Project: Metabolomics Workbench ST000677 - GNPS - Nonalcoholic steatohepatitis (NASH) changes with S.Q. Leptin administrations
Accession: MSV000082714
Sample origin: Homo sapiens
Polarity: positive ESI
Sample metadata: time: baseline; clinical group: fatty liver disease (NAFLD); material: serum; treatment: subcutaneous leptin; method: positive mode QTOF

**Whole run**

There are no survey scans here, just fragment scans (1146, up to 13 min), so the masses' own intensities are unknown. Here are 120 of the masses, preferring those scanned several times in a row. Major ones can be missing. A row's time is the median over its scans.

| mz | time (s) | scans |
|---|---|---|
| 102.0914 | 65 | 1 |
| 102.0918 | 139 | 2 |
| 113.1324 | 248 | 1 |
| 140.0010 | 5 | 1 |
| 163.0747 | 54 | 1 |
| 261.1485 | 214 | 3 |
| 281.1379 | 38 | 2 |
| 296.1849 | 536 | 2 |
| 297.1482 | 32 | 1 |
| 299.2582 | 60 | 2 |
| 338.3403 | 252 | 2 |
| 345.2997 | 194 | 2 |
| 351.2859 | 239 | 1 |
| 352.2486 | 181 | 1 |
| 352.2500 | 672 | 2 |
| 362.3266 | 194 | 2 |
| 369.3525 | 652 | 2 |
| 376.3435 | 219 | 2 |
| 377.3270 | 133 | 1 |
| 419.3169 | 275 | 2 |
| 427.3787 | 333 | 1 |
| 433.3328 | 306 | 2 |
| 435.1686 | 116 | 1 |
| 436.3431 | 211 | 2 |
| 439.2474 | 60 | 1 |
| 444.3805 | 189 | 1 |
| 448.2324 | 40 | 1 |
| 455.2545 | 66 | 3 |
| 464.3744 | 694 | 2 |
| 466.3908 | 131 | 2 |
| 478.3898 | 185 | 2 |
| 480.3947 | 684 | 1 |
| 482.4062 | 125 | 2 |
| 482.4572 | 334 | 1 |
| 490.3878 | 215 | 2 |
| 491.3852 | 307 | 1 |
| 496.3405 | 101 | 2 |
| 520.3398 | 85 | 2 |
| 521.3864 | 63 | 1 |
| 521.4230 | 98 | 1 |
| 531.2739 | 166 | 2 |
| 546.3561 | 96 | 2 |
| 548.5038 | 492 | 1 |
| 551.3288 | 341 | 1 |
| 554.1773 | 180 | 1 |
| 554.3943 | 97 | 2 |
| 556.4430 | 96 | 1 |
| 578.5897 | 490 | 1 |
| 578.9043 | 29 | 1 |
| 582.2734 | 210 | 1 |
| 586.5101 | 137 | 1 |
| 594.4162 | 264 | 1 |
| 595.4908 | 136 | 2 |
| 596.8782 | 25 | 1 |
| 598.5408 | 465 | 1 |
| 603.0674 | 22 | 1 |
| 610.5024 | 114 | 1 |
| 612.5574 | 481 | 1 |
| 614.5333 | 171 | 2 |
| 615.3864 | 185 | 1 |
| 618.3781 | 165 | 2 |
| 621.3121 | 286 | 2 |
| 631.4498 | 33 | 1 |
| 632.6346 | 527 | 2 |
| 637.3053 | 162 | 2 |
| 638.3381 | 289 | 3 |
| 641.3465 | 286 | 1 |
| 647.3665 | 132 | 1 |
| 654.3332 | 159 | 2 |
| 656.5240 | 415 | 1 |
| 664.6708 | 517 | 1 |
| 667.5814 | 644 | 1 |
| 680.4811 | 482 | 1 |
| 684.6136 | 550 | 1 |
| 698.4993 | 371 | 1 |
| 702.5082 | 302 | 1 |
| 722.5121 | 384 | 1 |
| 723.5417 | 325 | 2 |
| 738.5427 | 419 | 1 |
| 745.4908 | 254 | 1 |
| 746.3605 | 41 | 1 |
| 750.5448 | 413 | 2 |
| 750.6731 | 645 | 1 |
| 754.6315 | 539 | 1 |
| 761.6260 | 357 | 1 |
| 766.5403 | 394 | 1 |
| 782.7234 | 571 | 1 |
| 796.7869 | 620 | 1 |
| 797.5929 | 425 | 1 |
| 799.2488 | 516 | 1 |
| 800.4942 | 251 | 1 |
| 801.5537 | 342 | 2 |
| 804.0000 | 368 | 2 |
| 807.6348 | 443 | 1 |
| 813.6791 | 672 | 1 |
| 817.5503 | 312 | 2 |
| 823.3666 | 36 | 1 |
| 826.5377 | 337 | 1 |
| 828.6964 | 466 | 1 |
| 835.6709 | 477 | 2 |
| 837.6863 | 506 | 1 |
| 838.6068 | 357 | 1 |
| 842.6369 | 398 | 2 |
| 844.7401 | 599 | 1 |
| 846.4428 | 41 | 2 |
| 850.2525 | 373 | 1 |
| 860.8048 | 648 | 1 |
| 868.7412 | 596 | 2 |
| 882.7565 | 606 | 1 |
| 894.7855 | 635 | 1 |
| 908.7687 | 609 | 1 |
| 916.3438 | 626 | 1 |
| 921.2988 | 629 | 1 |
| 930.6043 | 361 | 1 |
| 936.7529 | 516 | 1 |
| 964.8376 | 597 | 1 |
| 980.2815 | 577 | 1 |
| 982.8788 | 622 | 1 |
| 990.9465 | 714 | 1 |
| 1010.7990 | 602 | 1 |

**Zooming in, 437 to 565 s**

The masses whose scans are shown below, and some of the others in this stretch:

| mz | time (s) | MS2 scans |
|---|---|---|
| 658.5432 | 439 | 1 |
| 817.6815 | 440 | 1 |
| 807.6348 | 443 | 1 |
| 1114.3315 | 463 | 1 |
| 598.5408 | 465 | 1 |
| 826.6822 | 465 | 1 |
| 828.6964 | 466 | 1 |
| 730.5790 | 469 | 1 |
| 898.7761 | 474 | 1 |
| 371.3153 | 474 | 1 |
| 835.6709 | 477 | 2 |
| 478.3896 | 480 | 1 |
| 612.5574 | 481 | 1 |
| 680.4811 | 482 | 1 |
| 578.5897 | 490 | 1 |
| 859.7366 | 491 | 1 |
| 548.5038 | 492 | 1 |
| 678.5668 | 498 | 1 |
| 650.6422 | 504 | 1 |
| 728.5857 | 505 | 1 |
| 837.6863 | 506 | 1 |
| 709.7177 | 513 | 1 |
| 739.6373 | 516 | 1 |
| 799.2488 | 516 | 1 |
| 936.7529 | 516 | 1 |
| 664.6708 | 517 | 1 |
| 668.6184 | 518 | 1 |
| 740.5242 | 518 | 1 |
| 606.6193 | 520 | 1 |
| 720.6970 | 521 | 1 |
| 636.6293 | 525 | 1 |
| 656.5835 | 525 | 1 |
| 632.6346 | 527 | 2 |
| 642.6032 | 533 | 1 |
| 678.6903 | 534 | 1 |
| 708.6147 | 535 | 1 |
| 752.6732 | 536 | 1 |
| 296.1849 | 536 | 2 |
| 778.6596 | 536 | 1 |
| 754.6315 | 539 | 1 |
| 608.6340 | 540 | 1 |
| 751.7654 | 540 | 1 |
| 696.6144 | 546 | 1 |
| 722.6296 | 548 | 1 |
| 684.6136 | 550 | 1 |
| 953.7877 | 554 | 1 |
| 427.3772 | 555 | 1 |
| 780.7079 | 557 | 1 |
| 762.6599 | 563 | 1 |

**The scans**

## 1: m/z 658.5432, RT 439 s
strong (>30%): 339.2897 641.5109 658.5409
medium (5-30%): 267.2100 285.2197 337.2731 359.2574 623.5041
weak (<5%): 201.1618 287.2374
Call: DG 18:1_20:5, C41H68O5, [M+NH4]+; diacylglycerol by its class-specific fragments.
Fragment ions: 267.2100: C20H27+; 285.2197: C20H29O+; 337.2731: C21H37O3+; 339.2897: C21H39O3+; 359.2574: C23H35O3+; 623.5041: C41H67O4+ loss of H2O + NH3; 641.5109: C41H69O5+ loss of NH3; 658.5409: precursor

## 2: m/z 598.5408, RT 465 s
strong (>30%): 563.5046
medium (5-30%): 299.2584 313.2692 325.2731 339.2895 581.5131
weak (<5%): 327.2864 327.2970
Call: diacylglycerol; DG 33:1; C36H68O5; [M+NH4]+. Sum composition; the individual chains are not resolved.
Fragment ions: 299.2584: C18H35O3+; 325.2731: C20H37O3+; 339.2895: C21H39O3+; 563.5046: C36H67O4+ loss of H2O + NH3; 581.5131: C36H69O5+ loss of NH3

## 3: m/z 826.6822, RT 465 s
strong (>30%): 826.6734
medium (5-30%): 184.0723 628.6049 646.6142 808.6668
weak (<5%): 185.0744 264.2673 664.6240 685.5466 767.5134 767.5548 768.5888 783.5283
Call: Mass differences fit H2O to 808.6668, C6H12O6 to 646.6142.

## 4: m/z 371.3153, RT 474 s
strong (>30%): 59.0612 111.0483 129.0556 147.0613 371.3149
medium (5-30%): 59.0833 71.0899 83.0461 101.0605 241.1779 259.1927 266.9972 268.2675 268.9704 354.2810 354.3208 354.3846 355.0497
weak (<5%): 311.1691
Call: Tentative composition C22H43O4+. The call may need more than this one scan.

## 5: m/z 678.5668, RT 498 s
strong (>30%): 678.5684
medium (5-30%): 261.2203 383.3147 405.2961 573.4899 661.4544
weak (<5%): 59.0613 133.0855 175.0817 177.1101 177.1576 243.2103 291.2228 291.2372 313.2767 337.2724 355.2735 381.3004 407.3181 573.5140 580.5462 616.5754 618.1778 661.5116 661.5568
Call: Tentative composition C41H76NO6+. (p = 0.73).
Fragment ions: 243.2103: C18H27+; 261.2203: C18H29O+; 313.2767: C22H35N+•; 337.2724: C21H37O3+; 383.3147: C23H43O4+; 573.5140: C37H67NO3+•; 580.5462: C40H70NO+; 678.5684: precursor

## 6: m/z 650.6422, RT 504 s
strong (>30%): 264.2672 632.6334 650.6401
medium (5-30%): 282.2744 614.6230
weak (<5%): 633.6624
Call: C42H84NO3+; most likely C42H83NO3 as [M+H]+. No structure assigned. (p = 0.99).
Fragment ions: 264.2672: C18H34N+; 614.6230: C42H80NO+ loss of 2 H2O; 632.6334: C42H82NO2+ loss of H2O; 650.6401: precursor

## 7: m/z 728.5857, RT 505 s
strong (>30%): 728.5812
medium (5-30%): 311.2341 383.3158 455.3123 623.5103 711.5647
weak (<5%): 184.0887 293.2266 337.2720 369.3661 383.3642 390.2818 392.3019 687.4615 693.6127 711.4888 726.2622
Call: Tentative composition C45H78NO6+. (p = 0.85).
Fragment ions: 293.2266: C22H29+; 337.2720: C21H37O3+; 383.3158: C23H43O4+; 392.3019: C20H42NO6+; 455.3123: C29H43O4+; 623.5103: C37H69NO6+•; 728.5812: precursor

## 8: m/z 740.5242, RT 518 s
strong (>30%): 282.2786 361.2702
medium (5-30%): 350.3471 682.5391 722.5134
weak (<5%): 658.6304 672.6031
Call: Formula candidates: C43H70N3O7+ 0.19.

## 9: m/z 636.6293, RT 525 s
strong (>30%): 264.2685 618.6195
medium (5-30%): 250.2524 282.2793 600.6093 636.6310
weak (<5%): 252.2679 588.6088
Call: Cer 41:1;O2, C41H81NO3, [M+H]+; ceramide by its class-specific fragments.
Fragment ions: 250.2524: C17H32N+; 264.2685: C18H34N+; 282.2793: C18H36NO+; 600.6093: C41H78NO+ loss of 2 H2O; 618.6195: C41H80NO2+ loss of H2O; 636.6310: precursor

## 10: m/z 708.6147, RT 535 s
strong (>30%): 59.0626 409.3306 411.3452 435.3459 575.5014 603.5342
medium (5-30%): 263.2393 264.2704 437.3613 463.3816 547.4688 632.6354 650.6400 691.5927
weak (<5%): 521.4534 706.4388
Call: Composition C43H82NO6+; not identified further. (p = 1.00). Likely class: Glycerolipids.
Fragment ions: 409.3306: C25H45O4+; 411.3452: C25H47O4+; 435.3459: C27H47O4+; 437.3613: C27H49O4+; 547.4688: C35H63O4+ loss of C8H19NO2; 575.5014: C37H67O4+ loss of C6H15NO2; 603.5342: C39H71O4+ loss of C4H11NO2

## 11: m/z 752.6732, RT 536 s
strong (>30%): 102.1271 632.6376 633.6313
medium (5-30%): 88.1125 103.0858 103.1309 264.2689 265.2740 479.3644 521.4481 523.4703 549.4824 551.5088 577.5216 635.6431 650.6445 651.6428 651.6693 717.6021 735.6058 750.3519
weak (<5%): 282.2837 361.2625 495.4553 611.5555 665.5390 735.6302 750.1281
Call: Tentative composition C46H90NO6+. A better scan would help confirm this.

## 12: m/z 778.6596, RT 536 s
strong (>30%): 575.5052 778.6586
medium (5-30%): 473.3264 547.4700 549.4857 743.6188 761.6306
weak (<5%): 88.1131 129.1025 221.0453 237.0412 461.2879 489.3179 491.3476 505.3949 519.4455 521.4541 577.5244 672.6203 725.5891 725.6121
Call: Mass differences fit NH3 to 761.6306, H2O + NH3 to 743.6188.

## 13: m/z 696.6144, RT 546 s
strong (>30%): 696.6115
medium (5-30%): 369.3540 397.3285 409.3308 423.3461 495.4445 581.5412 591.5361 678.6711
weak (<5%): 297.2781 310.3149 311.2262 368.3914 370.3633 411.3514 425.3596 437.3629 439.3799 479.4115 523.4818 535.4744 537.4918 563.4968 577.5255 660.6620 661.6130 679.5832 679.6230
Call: Lipid: TG 39:1 (C42H78O6, [M+NH4]+). Sum composition; the individual chains are not resolved.
Fragment ions: 297.2781: C19H37O2+; 397.3285: C24H45O4+; 409.3308: C25H45O4+; 423.3461: C26H47O4+; 425.3596: C26H49O4+; 437.3629: C27H49O4+; 439.3799: C27H51O4+; 479.4115: C30H55O4+; 535.4744: C34H63O4+ loss of C8H19NO2; 591.5361: C38H71O4+ loss of C4H11NO2; 679.5832: C42H79O6+ loss of NH3; 696.6115: precursor

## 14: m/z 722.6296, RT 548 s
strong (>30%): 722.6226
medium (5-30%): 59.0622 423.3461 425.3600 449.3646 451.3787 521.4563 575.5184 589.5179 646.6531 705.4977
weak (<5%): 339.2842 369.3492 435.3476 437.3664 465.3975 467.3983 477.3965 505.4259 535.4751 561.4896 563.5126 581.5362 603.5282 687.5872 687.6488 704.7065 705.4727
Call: Level 3: TG 41:2 | C44H80O6 | [M+NH4]+.
Fragment ions: 369.3492: C27H45+; 423.3461: C26H47O4+; 425.3600: C26H49O4+; 435.3476: C27H47O4+; 449.3646: C28H49O4+; 451.3787: C28H51O4+; 505.4259: C32H57O4+; 521.4563: C33H61O4+; 561.4896: C36H65O4+ loss of C8H19NO2; 575.5184: C41H67O+; 589.5179: C38H69O4+ loss of C6H15NO2; 722.6226: precursor

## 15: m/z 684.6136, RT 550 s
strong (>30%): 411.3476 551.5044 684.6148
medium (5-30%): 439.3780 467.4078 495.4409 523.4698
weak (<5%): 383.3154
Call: Level 3: TG 38:0 | C41H78O6 | [M+NH4]+. Sum composition; the individual chains are not resolved.
Fragment ions: 411.3476: C25H47O4+; 439.3780: C27H51O4+; 467.4078: C29H55O4+; 495.4409: C31H59O4+ loss of C10H23NO2; 523.4698: C33H63O4+ loss of C8H19NO2; 551.5044: C35H67O4+ loss of C6H15NO2; 684.6148: precursor

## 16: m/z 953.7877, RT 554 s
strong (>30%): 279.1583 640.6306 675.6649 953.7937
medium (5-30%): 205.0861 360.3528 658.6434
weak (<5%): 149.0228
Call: Tentative composition C59H105N2O7+. This ion alone may not settle the call.

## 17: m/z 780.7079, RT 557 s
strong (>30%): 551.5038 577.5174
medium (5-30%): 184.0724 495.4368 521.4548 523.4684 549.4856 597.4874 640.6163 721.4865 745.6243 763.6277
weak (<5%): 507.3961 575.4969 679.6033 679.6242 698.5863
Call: Level 3: TG 45:1 | C48H90O6 | [M+NH4]+.
Fragment ions: 521.4548: C33H61O4+; 523.4684: C33H63O4+; 549.4856: C35H65O4+; 551.5038: C35H67O4+; 577.5174: C37H69O4+

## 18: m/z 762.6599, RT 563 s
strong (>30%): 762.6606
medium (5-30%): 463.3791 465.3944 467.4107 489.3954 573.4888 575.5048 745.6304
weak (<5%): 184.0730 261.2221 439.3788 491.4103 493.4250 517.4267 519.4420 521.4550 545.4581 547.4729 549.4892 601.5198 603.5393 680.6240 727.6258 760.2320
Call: [M+NH4]+ of TG 44:3, C47H84O6 (rule-based lipid annotation).
Fragment ions: 261.2221: C18H29O+; 463.3791: C29H51O4+; 465.3944: C29H53O4+; 467.4107: C29H55O4+; 489.3954: C31H53O4+; 491.4103: C31H55O4+; 493.4250: C31H57O4+; 517.4267: C33H57O4+; 519.4420: C33H59O4+; 521.4550: C33H61O4+; 545.4581: C35H61O4+; 547.4729: C35H63O4+; 549.4892: C35H65O4+; 573.4888: C37H65O4+ loss of C10H23NO2; 575.5048: C37H67O4+ loss of C10H21NO2; 601.5198: C39H69O4+ loss of C8H19NO2; 727.6258: C47H83O5+ loss of H2O + NH3; 745.6304: C47H85O6+ loss of NH3; 762.6606: precursor

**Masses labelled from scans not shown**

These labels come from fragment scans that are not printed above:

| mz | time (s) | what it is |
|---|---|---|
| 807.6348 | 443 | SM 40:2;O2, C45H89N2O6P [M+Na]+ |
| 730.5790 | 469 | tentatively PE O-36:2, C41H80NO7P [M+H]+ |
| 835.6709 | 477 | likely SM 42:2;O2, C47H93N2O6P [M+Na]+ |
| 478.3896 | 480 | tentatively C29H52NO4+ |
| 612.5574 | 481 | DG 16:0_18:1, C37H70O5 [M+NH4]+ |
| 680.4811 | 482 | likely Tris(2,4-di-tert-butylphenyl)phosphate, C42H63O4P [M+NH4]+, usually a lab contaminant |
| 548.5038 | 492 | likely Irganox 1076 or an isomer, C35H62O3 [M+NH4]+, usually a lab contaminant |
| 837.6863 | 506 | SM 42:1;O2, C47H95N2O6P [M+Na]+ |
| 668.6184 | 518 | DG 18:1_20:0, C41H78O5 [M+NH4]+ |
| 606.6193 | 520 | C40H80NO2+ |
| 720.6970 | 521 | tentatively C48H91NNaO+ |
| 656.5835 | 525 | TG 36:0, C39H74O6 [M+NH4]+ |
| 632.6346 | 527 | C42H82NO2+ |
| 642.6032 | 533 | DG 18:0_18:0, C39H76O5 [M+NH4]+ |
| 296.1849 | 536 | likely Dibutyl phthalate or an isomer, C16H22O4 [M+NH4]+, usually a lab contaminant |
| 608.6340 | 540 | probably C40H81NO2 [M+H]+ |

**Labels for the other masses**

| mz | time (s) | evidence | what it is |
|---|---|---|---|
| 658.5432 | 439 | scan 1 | DG 18:1_20:5, C41H68O5 [M+NH4]+ |
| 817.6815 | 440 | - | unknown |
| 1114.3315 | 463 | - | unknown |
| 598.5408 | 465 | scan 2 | DG 33:1, C36H68O5 [M+NH4]+ |
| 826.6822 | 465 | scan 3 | unknown |
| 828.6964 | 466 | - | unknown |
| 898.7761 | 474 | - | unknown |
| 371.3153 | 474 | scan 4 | tentatively C22H43O4+ |
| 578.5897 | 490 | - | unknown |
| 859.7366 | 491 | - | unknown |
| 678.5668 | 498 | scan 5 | tentatively C41H76NO6+ |
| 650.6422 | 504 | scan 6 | probably C42H83NO3 [M+H]+ |
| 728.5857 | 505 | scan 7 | tentatively C45H78NO6+ |
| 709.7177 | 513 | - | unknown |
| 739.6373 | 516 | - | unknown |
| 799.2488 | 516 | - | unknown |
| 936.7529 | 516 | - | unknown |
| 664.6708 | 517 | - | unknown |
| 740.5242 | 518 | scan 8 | unknown |
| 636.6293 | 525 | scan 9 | Cer 41:1;O2, C41H81NO3 [M+H]+ |
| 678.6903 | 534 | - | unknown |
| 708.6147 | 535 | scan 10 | C43H82NO6+ |
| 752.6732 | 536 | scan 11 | tentatively C46H90NO6+ |
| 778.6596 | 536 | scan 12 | unknown |
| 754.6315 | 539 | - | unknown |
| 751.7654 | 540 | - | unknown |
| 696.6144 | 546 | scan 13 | TG 39:1, C42H78O6 [M+NH4]+ |
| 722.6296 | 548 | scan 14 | TG 41:2, C44H80O6 [M+NH4]+ |
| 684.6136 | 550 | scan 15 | TG 38:0, C41H78O6 [M+NH4]+ |
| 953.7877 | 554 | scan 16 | tentatively C59H105N2O7+ |
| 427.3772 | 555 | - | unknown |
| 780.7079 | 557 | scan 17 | TG 45:1, C48H90O6 [M+NH4]+ |
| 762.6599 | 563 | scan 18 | TG 44:3, C47H84O6 [M+NH4]+ |